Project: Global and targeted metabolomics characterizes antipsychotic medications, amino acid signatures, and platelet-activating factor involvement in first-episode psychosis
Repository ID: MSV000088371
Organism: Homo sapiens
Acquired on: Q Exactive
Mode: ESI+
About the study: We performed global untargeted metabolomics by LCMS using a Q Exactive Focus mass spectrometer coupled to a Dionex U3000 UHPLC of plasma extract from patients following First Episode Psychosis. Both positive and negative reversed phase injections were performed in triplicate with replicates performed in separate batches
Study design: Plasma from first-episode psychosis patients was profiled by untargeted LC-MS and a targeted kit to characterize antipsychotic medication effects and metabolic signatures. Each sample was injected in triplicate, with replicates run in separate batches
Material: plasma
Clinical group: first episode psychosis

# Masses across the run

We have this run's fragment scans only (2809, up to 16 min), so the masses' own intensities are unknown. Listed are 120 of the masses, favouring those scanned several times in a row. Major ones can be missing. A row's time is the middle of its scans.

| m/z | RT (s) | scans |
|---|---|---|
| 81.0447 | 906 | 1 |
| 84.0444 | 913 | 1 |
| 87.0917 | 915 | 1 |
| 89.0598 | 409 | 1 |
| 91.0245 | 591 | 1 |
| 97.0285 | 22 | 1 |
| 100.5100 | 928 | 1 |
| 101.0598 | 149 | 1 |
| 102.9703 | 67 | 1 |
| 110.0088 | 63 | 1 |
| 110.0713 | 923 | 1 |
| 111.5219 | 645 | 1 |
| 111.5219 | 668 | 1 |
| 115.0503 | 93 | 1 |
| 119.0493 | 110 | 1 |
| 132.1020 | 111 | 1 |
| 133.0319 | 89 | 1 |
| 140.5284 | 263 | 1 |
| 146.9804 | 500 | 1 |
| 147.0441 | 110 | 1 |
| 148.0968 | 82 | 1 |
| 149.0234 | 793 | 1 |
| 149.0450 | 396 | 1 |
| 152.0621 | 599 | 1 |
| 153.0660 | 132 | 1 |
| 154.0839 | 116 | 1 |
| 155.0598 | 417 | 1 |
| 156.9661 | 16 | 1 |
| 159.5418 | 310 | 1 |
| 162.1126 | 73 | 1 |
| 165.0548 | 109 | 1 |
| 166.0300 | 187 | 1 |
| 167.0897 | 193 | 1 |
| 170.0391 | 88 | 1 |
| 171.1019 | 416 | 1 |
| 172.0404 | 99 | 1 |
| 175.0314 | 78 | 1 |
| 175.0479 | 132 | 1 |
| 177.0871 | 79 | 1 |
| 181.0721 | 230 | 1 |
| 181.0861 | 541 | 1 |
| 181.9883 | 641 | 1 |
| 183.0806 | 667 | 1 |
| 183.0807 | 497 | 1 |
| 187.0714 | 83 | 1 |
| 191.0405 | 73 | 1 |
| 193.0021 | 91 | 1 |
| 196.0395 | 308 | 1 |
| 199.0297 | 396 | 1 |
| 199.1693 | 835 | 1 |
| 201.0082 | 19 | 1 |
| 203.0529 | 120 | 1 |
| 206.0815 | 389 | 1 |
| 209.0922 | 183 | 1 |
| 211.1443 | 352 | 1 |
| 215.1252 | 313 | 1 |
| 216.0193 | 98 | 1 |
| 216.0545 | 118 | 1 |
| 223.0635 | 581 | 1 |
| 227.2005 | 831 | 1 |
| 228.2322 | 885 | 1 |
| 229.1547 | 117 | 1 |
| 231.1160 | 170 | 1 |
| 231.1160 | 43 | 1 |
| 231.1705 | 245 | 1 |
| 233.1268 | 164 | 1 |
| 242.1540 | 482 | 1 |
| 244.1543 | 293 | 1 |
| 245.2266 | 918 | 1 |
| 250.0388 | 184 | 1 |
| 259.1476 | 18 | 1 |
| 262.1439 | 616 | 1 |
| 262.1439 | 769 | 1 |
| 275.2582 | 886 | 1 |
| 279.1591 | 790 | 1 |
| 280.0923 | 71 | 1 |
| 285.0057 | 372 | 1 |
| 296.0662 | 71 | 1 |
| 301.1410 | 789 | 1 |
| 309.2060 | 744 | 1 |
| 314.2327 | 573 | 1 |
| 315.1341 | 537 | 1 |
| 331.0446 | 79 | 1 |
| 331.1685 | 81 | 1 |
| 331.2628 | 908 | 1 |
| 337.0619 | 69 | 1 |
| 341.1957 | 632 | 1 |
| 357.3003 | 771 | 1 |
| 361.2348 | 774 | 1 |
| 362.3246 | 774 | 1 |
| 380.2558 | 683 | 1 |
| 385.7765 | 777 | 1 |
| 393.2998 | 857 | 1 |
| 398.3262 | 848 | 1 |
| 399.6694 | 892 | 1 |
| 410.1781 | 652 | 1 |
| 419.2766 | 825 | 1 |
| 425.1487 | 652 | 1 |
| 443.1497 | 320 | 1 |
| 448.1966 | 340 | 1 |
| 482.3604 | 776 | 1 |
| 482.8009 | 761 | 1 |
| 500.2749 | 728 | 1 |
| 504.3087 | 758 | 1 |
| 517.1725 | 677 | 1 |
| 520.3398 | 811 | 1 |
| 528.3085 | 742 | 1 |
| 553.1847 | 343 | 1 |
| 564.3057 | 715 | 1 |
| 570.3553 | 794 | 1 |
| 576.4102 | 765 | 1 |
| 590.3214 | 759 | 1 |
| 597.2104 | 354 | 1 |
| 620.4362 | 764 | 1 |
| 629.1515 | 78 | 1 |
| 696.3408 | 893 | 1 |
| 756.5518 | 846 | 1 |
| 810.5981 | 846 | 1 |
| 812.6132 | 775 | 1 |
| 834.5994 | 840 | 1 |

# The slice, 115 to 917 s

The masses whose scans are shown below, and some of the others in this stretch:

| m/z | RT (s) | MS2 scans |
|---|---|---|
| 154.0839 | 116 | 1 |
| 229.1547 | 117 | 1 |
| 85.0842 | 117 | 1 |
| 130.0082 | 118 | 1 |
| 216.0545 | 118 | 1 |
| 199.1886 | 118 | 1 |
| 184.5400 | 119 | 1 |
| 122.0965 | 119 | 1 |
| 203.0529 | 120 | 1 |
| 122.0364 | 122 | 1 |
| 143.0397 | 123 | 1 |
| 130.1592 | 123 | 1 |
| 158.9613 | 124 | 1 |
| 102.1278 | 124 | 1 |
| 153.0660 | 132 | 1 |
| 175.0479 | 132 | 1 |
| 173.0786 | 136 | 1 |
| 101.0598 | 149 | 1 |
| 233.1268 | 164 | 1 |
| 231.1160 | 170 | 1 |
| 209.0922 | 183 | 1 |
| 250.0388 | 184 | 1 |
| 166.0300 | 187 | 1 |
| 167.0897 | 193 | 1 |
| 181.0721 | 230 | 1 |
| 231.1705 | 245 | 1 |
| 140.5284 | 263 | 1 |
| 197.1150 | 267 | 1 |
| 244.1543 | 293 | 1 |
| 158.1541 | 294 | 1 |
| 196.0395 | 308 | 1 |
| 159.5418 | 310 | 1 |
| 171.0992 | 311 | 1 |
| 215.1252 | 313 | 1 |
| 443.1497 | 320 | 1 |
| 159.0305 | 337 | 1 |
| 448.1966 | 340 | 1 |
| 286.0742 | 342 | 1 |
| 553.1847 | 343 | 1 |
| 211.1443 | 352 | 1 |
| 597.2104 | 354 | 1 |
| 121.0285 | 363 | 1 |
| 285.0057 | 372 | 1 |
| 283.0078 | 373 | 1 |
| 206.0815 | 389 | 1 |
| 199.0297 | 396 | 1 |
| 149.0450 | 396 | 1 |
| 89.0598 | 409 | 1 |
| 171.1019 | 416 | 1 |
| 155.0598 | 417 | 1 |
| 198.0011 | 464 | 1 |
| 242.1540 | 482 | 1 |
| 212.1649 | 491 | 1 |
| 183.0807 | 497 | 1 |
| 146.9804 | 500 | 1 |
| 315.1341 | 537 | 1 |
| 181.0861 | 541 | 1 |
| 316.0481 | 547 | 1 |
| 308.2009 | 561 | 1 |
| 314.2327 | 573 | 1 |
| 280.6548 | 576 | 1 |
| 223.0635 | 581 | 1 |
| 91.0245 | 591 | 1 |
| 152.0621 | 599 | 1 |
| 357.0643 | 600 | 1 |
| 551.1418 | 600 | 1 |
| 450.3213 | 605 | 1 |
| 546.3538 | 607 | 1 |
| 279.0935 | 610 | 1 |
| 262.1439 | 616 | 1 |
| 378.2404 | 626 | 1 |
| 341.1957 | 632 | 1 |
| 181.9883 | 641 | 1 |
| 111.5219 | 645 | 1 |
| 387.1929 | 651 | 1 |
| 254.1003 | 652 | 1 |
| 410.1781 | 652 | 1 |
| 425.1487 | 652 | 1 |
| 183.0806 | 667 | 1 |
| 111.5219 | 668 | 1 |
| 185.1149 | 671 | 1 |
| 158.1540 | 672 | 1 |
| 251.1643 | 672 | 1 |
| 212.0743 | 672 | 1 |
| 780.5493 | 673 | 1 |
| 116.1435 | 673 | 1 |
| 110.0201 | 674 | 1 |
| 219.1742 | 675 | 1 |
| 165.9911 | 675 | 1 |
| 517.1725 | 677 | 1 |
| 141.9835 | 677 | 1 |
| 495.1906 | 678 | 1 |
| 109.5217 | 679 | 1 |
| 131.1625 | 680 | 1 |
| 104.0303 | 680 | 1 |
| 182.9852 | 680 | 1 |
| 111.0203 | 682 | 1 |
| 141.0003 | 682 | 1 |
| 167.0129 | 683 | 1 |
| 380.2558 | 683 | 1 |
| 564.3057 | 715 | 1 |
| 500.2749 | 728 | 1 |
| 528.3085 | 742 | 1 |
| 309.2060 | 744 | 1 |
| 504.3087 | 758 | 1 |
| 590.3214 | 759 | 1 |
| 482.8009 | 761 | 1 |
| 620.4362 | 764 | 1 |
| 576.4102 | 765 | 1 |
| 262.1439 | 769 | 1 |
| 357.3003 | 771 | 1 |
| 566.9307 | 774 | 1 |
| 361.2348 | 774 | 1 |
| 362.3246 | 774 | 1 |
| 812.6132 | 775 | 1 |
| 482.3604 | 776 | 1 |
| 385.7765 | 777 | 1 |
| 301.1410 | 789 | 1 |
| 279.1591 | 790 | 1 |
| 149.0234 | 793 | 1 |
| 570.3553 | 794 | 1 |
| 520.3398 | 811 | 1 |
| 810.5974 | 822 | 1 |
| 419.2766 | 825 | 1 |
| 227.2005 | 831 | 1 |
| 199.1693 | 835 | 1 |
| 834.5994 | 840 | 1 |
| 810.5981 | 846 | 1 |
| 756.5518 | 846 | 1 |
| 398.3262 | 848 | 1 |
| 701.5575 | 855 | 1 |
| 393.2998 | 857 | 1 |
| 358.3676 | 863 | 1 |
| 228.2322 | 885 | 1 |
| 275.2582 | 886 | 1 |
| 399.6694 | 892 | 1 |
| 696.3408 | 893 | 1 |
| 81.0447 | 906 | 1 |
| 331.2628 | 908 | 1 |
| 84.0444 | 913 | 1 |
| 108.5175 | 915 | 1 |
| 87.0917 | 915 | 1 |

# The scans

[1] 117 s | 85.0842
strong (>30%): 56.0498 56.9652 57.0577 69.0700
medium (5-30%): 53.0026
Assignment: Ion formula probably C5H10N+. The selected precursor is its M+1 isotope peak.

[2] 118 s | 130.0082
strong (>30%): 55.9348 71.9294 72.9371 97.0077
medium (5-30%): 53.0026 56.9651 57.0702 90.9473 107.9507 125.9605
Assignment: Reads as inorganic or metal-containing ion.

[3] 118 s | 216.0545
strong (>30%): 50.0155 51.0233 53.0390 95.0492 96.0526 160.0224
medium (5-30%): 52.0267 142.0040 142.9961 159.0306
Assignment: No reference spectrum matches. No formula scored well. By mass alone: 95.0492 C6H7O+, 53.0390 C4H5+, 51.0233 C4H3+.

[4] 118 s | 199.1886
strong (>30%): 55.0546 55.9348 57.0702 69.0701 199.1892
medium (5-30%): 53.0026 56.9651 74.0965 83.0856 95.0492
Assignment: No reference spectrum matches. No formula scored well. By mass alone: 74.0965 C4H12N+.

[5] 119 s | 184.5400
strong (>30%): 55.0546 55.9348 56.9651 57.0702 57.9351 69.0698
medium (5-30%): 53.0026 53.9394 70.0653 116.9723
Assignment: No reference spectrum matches. No formula scored well.

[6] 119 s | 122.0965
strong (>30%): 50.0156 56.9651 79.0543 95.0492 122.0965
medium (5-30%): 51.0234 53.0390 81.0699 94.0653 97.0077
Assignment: Composition C8H12N+; not identified further.
Peak assignments:
122.0965: C8H12N+ (precursor)
94.0653: C6H8N+ loss of C2H4
81.0699: C6H9+ loss of C2H3N
79.0543: C6H7+ loss of C2H5N
53.0390: C4H5+ loss of C4H7N
51.0234: C4H3+ loss of C4H9N
50.0156: C4H2+•

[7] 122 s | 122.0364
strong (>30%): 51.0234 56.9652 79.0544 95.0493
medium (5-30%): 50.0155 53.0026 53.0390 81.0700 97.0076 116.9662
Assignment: Ion formula probably C5H9KN+. Another ion of the same compound would help confirm this. Much of the strong signal is not assigned to this ion.

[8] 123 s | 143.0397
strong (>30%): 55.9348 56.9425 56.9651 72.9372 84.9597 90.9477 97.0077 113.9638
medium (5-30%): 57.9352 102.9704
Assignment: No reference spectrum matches. No formula scored well.

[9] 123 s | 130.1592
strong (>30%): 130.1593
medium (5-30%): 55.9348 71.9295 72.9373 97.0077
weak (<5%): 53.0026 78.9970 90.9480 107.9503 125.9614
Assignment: Ion formula probably C8H20N+. The call may need more than this one scan.

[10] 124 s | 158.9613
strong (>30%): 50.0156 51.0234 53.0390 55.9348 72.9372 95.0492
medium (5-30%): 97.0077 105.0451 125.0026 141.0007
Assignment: Reads as salt cluster ion.

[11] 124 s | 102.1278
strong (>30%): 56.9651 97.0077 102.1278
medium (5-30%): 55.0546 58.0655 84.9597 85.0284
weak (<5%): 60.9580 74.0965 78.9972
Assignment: C6H16N+; most likely C6H15N as [M+H]+. No structure assigned. Much of the strong signal is not assigned to this ion.

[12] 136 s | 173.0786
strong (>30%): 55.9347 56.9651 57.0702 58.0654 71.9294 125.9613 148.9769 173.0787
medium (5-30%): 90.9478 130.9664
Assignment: Ion formula probably C6H14NaO4+. Another ion of the same compound would help confirm this. Much of the strong signal is not assigned to this ion.

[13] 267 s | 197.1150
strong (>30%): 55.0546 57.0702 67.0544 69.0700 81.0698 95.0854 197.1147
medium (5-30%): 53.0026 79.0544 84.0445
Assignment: Ion formula probably C9H18NaO3+.
Peak assignments:
197.1147: C9H18NaO3+ (precursor)
95.0854: C7H11+
81.0698: C6H9+
79.0544: C6H7+
69.0700: C5H9+ loss of C4H9NaO3
67.0544: C5H7+
57.0702: C4H9+ loss of C5H9NaO3
55.0546: C4H7+ loss of C5H11NaO3
53.0026: C3HO+

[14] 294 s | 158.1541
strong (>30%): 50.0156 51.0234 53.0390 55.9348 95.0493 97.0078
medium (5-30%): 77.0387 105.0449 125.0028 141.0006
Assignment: Ion formula probably C9H20NO+. The call may need more than this one scan. Much of the strong signal is not assigned to this ion.

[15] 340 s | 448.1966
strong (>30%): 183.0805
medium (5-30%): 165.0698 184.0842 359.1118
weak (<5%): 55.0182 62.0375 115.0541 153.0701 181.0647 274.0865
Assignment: Ion formula probably C23H30NO8+. Likely class: Organooxygen compounds.
Peak assignments:
359.1118: C19H19O7+ loss of C4H11NO
183.0805: C13H11O+
165.0698: C13H9+
153.0701: C12H9+
115.0541: C9H7+
55.0182: C3H3O+

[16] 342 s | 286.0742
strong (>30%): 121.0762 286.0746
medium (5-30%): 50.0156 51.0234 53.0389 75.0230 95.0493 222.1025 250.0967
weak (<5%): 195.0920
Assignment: [M+H]+ of C15H12ClN3O; best candidate, uncertain: 7-Aminoclonazepam, Nc1ccc2c(c1)C(c1ccccc1Cl)=NCC(=O)N2. Likely class: Benzodiazepines.
Possible structures for C15H12ClN3O [M+H]+ (probability):
7-Aminoclonazepam, Nc1ccc2c(c1)C(c1ccccc1Cl)=NCC(=O)N2: 0.56
not listed: 0.44
Peak assignments:
286.0746: C15H13ClN3O+ (precursor)
250.0967: C15H12N3O+ loss of HCl
222.1025: C14H12N3+ loss of CHClO
195.0920: C13H11N2+ loss of C2H2ClNO
121.0762: C7H9N2+ loss of C8H4ClNO
95.0493: C6H7O+ loss of C9H6ClN3
53.0389: C4H5+
51.0234: C4H3+

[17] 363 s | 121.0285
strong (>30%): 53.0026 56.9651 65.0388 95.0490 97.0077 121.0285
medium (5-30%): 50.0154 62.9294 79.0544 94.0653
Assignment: Ion formula probably C7H5O2+.

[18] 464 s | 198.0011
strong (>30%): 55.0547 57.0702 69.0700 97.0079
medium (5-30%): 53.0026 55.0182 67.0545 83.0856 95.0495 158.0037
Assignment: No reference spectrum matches. No formula scored well.

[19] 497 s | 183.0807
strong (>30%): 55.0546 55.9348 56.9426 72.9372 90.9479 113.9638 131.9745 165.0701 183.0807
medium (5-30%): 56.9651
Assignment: C13H11O+; most likely C13H10O as [M+H]+. No structure assigned. Much of the strong signal is not assigned to this ion.

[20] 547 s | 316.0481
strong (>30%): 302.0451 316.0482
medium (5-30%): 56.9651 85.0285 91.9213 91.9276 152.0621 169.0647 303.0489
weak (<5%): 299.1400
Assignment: Composition C15H11ClN3O3+; not identified further.

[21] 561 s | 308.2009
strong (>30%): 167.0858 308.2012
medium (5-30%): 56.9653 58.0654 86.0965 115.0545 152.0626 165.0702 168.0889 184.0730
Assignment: [M+H]+ of C21H25NO, probably benztropine, CN1C2CCC1CC(OC(c1ccccc1)c1ccccc1)C2.
Possible structures for C21H25NO [M+H]+ (probability):
benztropine, CN1C2CCC1CC(OC(c1ccccc1)c1ccccc1)C2: 0.84
not listed: 0.16
Peak assignments:
308.2012: C21H26NO+ (precursor)
167.0858: C13H11+ from *C(c1ccccc1)c1ccccc1
165.0702: C13H9+ loss of C8H17NO
152.0626: C12H8+•
115.0545: C9H7+ loss of C12H19NO
86.0965: C5H12N+
58.0654: C3H8N+

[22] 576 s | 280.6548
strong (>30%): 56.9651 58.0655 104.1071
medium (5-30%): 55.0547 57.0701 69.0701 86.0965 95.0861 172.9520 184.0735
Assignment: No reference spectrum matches. No formula scored well. By mass alone: 69.0701 C5H9+, 58.0655 C3H8N+, 57.0701 C4H9+, 55.0547 C4H7+.

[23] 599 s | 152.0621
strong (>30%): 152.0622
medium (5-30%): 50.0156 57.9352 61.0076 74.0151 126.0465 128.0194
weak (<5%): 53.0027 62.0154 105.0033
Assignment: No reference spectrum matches. No formula scored well. Mass differences fit C6H6 to 74.0151.

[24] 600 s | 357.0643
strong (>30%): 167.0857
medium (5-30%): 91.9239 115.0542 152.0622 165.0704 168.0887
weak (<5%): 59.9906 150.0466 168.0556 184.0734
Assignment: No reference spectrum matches. No formula scored well. By mass alone: 165.0704 C13H9+, 115.0542 C9H7+.

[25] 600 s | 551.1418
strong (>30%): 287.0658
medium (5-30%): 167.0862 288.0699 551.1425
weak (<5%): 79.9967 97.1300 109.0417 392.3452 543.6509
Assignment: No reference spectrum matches. Tentative formulas, best first: C29H24N2NaO8+, score 0.14. By mass alone: 167.0862 C13H11+.

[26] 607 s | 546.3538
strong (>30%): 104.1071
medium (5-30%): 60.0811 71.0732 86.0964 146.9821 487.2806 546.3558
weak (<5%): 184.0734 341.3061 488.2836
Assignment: C26H54NNaO7P+; most likely C26H54NO7P as [M+Na]+. No structure assigned.
Peak assignments:
546.3558: C26H54NNaO7P+ (precursor)
487.2806: C23H45NaO7P+ loss of C3H9N
146.9821: C2H5NaO4P+
104.1071: C5H14NO+
86.0964: C5H12N+
60.0811: C3H10N+

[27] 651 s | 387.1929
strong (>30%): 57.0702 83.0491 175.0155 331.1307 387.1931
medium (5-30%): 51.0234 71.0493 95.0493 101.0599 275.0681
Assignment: Ion formula probably C21H27N2O5+.
Peak assignments:
387.1931: C21H27N2O5+ (precursor)
101.0599: C5H9O2+
95.0493: C6H7O+
83.0491: C5H7O+
71.0493: C4H7O+
57.0702: C4H9+
51.0234: C4H3+

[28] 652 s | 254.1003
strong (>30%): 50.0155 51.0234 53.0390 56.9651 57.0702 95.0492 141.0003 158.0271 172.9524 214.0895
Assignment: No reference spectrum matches. No formula scored well. By mass alone: 95.0492 C6H7O+, 57.0702 C4H9+, 53.0390 C4H5+, 51.0234 C4H3+.

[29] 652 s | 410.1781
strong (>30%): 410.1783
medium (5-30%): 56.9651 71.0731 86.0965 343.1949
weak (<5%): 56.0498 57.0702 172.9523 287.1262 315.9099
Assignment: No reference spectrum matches. No formula scored well. By mass alone: 86.0965 C5H12N+, 57.0702 C4H9+, 56.0498 C3H6N+.

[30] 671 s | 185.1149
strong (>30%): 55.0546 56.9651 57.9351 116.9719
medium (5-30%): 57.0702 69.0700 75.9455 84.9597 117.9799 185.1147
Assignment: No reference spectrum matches. No formula scored well. By mass alone: 57.0702 C4H9+.

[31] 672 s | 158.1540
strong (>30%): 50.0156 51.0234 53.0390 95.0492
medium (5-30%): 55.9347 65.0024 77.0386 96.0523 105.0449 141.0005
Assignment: Ion formula probably C9H20NO+. The call may need more than this one scan.

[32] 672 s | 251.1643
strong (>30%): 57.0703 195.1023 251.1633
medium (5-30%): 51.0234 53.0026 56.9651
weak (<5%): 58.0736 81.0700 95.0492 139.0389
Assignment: [M+H]+ of C15H22O3; best candidate, uncertain: 3,5-Di-Tert-Butyl-4-Hydroxybenzoic Acid, CC(C)(C)c1cc(C(=O)O)cc(C(C)(C)C)c1O. Likely class: Benzene and substituted derivatives.
Possible structures for C15H22O3 [M+H]+ (probability):
3,5-Di-Tert-Butyl-4-Hydroxybenzoic Acid, CC(C)(C)c1cc(C(=O)O)cc(C(C)(C)C)c1O: 0.66
not listed: 0.34
Peak assignments:
251.1633: C15H23O3+ (precursor)
195.1023: C11H15O3+ loss of C4H8
57.0703: C4H9+ loss of C11H14O3
53.0026: C3HO+ loss of C12H22O2
51.0234: C4H3+

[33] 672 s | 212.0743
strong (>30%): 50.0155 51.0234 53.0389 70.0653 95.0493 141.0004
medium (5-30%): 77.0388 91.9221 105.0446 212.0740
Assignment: Ion formula probably C10H14NO2S+.
Possible structures for C10H13NO2S [M+H]+ (probability):
1-(benzenesulfonyl)pyrrolidine, O=S(=O)(c1ccccc1)N1CCCC1: 0.44
not listed: 0.56
Peak assignments:
212.0740: C10H14NO2S+ (precursor)
141.0004: C6H5O2S+ loss of C4H9N
95.0493: C6H7O+ loss of C4H7NOS
77.0388: C6H5+ loss of C4H9NO2S
70.0653: C4H8N+ loss of C6H6O2S
53.0389: C4H5+ loss of C6H9NO2S
51.0234: C4H3+ loss of C6H11NO2S
50.0155: C4H2+•

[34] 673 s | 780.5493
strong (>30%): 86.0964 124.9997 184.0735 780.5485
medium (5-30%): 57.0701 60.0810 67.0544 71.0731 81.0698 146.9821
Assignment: A weak lead: PC 36:5, C44H78NO8P, [M+H]+.
Peak assignments:
780.5485: C44H79NO8P+ (precursor)
184.0735: C5H15NO4P+
124.9997: C2H6O4P+
86.0964: C5H12N+
81.0698: C6H9+
67.0544: C5H7+
60.0810: C3H10N+
57.0701: C4H9+

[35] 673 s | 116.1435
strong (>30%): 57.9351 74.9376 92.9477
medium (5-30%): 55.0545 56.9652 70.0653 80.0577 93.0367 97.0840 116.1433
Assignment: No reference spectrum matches. No formula scored well.

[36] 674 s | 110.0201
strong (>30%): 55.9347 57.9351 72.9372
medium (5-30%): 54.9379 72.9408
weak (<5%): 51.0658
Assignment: Reads as inorganic or metal-containing ion.

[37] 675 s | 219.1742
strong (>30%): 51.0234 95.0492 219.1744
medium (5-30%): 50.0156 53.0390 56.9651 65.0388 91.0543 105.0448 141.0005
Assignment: C15H23O+; most likely C15H22O as [M+H]+. No structure assigned.
Peak assignments:
219.1744: C15H23O+ (precursor)
95.0492: C6H7O+ loss of C9H16
91.0543: C7H7+ loss of C8H16O
65.0388: C5H5+ loss of C10H18O
53.0390: C4H5+ loss of C11H18O
51.0234: C4H3+ loss of C11H20O
50.0156: C4H2+•

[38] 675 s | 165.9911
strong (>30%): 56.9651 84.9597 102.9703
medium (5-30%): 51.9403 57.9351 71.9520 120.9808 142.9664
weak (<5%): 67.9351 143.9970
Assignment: Reads as inorganic or metal-containing ion.

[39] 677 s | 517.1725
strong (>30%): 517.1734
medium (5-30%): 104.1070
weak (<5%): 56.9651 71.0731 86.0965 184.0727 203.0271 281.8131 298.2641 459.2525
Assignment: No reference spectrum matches. No formula scored well. By mass alone: 104.1070 C5H14NO+, 86.0965 C5H12N+.

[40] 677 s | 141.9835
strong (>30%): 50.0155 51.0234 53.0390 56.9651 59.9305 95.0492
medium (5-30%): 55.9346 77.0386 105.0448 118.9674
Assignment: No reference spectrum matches. No formula scored well.

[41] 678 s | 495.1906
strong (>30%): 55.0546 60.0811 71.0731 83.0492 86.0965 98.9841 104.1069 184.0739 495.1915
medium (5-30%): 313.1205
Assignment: Reads as metal adduct ion.

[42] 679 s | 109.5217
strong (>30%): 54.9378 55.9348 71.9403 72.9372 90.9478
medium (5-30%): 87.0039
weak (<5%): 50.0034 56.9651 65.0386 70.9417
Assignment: Reads as inorganic or metal-containing ion.

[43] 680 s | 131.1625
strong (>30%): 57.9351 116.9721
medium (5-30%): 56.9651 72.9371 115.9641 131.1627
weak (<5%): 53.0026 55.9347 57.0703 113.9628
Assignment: Reads as inorganic or metal-containing ion.

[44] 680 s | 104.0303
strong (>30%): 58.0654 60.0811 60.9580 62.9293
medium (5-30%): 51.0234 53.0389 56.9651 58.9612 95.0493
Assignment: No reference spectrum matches. No formula scored well.

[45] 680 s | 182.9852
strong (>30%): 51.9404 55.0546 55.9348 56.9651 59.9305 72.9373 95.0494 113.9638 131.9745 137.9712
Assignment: Reads as inorganic or metal-containing ion.

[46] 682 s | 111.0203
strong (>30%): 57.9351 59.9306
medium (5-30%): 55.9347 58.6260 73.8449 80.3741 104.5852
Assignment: Reads as inorganic or metal-containing ion.

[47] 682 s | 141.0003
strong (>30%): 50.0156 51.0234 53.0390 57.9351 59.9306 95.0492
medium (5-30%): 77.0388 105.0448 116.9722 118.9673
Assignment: Composition C6H5O2S+; not identified further. Much of the strong signal is not assigned to this ion.

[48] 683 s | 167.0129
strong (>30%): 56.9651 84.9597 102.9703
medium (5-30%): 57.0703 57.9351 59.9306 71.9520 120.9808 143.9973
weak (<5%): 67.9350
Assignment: Reads as inorganic or metal-containing ion.

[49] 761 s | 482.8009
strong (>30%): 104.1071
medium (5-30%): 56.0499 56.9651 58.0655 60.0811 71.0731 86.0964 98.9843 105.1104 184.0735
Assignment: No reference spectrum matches. No formula scored well. By mass alone: 104.1071 C5H14NO+, 86.0964 C5H12N+, 60.0811 C3H10N+, 58.0655 C3H8N+, 56.0499 C3H6N+.

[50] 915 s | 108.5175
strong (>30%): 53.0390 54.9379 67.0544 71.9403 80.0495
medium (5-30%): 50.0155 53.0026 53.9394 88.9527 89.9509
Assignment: Reads as inorganic or metal-containing ion.

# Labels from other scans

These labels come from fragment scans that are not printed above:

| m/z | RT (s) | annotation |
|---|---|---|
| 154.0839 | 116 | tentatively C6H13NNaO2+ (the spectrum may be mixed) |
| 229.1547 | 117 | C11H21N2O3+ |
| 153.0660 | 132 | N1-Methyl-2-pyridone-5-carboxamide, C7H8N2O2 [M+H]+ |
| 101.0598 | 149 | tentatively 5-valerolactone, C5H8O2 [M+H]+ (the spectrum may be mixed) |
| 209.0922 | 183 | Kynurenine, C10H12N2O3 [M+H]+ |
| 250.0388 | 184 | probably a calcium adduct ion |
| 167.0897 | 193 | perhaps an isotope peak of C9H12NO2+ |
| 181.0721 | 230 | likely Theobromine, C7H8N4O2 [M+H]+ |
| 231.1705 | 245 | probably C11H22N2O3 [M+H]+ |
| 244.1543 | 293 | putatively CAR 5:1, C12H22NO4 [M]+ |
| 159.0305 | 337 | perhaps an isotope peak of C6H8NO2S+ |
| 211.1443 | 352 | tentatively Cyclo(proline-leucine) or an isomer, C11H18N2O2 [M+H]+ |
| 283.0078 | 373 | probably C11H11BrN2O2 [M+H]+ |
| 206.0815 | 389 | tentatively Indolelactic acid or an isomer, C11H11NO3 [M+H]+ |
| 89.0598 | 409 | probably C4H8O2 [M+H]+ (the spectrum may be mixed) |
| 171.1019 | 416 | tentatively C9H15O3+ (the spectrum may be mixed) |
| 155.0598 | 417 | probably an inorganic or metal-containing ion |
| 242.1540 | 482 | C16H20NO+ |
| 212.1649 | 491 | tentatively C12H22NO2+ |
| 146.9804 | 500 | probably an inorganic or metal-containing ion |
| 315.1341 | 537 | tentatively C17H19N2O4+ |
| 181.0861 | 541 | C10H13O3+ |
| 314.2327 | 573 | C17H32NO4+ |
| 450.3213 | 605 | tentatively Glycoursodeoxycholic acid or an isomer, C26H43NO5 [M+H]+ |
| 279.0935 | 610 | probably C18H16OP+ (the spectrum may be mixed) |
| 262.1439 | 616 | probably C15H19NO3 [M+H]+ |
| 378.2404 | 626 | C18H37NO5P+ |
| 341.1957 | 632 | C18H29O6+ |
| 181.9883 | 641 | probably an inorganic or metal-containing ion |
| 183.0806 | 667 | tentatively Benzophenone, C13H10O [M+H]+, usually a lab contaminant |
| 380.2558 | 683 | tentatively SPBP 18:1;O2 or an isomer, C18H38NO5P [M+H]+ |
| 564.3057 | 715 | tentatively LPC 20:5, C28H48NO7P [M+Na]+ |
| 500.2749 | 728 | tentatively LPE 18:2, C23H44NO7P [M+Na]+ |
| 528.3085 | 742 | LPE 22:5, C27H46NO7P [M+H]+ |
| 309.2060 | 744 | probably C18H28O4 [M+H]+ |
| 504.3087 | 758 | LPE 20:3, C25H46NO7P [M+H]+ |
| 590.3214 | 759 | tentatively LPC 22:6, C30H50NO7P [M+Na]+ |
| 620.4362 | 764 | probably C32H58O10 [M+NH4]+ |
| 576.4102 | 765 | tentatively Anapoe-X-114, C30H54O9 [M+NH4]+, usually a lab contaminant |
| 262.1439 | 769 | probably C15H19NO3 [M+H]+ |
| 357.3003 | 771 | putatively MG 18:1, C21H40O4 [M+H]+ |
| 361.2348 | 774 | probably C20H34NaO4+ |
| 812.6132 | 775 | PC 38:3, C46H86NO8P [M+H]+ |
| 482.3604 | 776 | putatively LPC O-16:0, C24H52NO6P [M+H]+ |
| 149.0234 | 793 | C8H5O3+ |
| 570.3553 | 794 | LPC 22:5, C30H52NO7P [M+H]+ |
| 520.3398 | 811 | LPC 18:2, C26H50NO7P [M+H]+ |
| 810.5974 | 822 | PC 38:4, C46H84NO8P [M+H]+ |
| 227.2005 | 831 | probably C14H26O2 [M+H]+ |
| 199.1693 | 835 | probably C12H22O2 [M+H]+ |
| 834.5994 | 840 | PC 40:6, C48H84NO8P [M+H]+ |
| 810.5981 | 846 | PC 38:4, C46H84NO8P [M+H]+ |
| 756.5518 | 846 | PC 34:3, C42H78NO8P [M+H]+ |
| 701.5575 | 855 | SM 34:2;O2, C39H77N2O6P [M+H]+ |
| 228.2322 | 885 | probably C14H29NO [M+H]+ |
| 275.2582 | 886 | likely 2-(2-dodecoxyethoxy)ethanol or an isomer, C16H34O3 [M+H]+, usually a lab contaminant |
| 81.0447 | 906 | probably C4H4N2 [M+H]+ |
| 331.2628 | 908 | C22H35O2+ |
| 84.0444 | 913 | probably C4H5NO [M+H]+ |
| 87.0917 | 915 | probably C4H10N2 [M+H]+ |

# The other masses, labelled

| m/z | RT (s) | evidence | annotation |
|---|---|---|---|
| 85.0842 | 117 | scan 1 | perhaps an isotope peak of C5H10N+ |
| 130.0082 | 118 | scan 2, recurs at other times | probably an inorganic or metal-containing ion (perhaps background, or a peak's tail) |
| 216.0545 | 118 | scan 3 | unassigned |
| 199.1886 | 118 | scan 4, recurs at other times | unassigned (perhaps background, or a peak's tail) |
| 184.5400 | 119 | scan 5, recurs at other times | unassigned (perhaps background, or a peak's tail) |
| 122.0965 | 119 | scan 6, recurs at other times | C8H12N+ (perhaps background, or a peak's tail) |
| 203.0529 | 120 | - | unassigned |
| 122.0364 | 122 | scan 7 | tentatively C5H9KN+ (the spectrum may be mixed) |
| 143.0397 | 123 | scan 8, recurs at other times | unassigned (perhaps background, or a peak's tail) |
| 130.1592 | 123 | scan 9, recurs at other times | tentatively C8H20N+ (perhaps background, or a peak's tail) |
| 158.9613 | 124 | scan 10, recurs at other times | probably a salt cluster ion (perhaps background, or a peak's tail) |
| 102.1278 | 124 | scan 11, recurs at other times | probably C6H15N [M+H]+ (the spectrum may be mixed) (perhaps background, or a peak's tail) |
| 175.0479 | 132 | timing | probably [M+Na]+ of the molecule that gives 153.0660 (N1-Methyl-2-pyridone-5-carboxamide) |
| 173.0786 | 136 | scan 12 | tentatively C6H14NaO4+ (the spectrum may be mixed) |
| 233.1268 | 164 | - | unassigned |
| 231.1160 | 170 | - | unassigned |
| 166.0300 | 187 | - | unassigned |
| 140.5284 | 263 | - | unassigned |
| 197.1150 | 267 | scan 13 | tentatively C9H18NaO3+ |
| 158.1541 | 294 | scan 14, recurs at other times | tentatively C9H20NO+ (the spectrum may be mixed) (perhaps background, or a peak's tail) |
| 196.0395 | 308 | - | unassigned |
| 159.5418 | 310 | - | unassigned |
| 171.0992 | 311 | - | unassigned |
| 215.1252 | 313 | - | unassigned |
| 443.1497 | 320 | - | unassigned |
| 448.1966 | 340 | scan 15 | tentatively C23H30NO8+ |
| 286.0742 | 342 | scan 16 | tentatively 7-Aminoclonazepam, C15H12ClN3O [M+H]+ |
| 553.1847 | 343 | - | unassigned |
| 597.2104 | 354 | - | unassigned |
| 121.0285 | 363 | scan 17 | tentatively C7H5O2+ |
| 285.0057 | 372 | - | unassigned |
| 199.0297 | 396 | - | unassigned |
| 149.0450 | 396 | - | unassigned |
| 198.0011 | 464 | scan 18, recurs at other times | unassigned (perhaps background, or a peak's tail) |
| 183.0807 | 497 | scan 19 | probably C13H10O [M+H]+ (the spectrum may be mixed) |
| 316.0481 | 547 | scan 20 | probably C15H11ClN3O3+ |
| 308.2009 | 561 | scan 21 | likely benztropine, C21H25NO [M+H]+ |
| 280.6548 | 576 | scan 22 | unassigned |
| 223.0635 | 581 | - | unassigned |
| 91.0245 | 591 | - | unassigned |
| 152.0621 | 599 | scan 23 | unassigned |
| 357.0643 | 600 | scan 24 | unassigned |
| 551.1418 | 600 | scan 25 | unassigned |
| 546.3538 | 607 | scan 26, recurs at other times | probably C26H54NO7P [M+Na]+ (perhaps background, or a peak's tail) |
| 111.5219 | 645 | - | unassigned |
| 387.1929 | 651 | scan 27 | tentatively C21H27N2O5+ |
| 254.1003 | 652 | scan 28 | unassigned |
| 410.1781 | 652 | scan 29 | unassigned |
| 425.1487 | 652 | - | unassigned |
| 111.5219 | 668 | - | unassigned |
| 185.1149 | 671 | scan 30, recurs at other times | unassigned (perhaps background, or a peak's tail) |
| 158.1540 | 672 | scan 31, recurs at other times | tentatively C9H20NO+ (perhaps background, or a peak's tail) |
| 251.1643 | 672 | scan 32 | tentatively 3,5-Di-Tert-Butyl-4-Hydroxybenzoic Acid, C15H22O3 [M+H]+, usually a lab contaminant |
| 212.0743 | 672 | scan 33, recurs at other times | tentatively C10H14NO2S+ (perhaps background, or a peak's tail) |
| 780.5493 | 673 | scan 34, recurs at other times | tentatively PC 36:5, C44H78NO8P [M+H]+ (perhaps background, or a peak's tail) |
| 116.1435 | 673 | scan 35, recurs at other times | unassigned (perhaps background, or a peak's tail) |
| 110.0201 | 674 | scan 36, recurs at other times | probably an inorganic or metal-containing ion (perhaps background, or a peak's tail) |
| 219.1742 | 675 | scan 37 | probably C15H22O [M+H]+ |
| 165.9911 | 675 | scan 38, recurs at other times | probably an inorganic or metal-containing ion (perhaps background, or a peak's tail) |
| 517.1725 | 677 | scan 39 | unassigned |
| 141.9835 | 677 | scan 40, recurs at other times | unassigned (perhaps background, or a peak's tail) |
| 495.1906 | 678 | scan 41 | probably a metal adduct ion |
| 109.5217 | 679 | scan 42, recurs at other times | probably an inorganic or metal-containing ion (perhaps background, or a peak's tail) |
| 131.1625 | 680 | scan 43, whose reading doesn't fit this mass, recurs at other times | unassigned (perhaps background, or a peak's tail) |
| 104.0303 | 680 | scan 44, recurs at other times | unassigned (perhaps background, or a peak's tail) |
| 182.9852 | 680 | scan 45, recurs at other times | probably an inorganic or metal-containing ion (perhaps background, or a peak's tail) |
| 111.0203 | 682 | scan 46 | probably an inorganic or metal-containing ion |
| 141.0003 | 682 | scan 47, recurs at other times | probably C6H5O2S+ (the spectrum may be mixed) (perhaps background, or a peak's tail) |
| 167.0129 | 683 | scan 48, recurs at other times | probably an inorganic or metal-containing ion (perhaps background, or a peak's tail) |
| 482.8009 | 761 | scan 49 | unassigned |
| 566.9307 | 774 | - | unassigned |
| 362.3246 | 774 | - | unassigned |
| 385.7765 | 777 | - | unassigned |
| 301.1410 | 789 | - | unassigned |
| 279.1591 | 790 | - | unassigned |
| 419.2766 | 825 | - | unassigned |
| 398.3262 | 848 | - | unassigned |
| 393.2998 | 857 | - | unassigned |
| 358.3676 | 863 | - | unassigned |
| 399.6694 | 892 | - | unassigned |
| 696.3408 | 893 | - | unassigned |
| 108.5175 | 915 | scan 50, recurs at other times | probably an inorganic or metal-containing ion (perhaps background, or a peak's tail) |

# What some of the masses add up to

- At 132 s, 2 masses probably come from one molecule, N1-Methyl-2-pyridone-5-carboxamide (C7H8N2O2): 153.0660 [M+H]+ and 175.0479 [M+Na]+.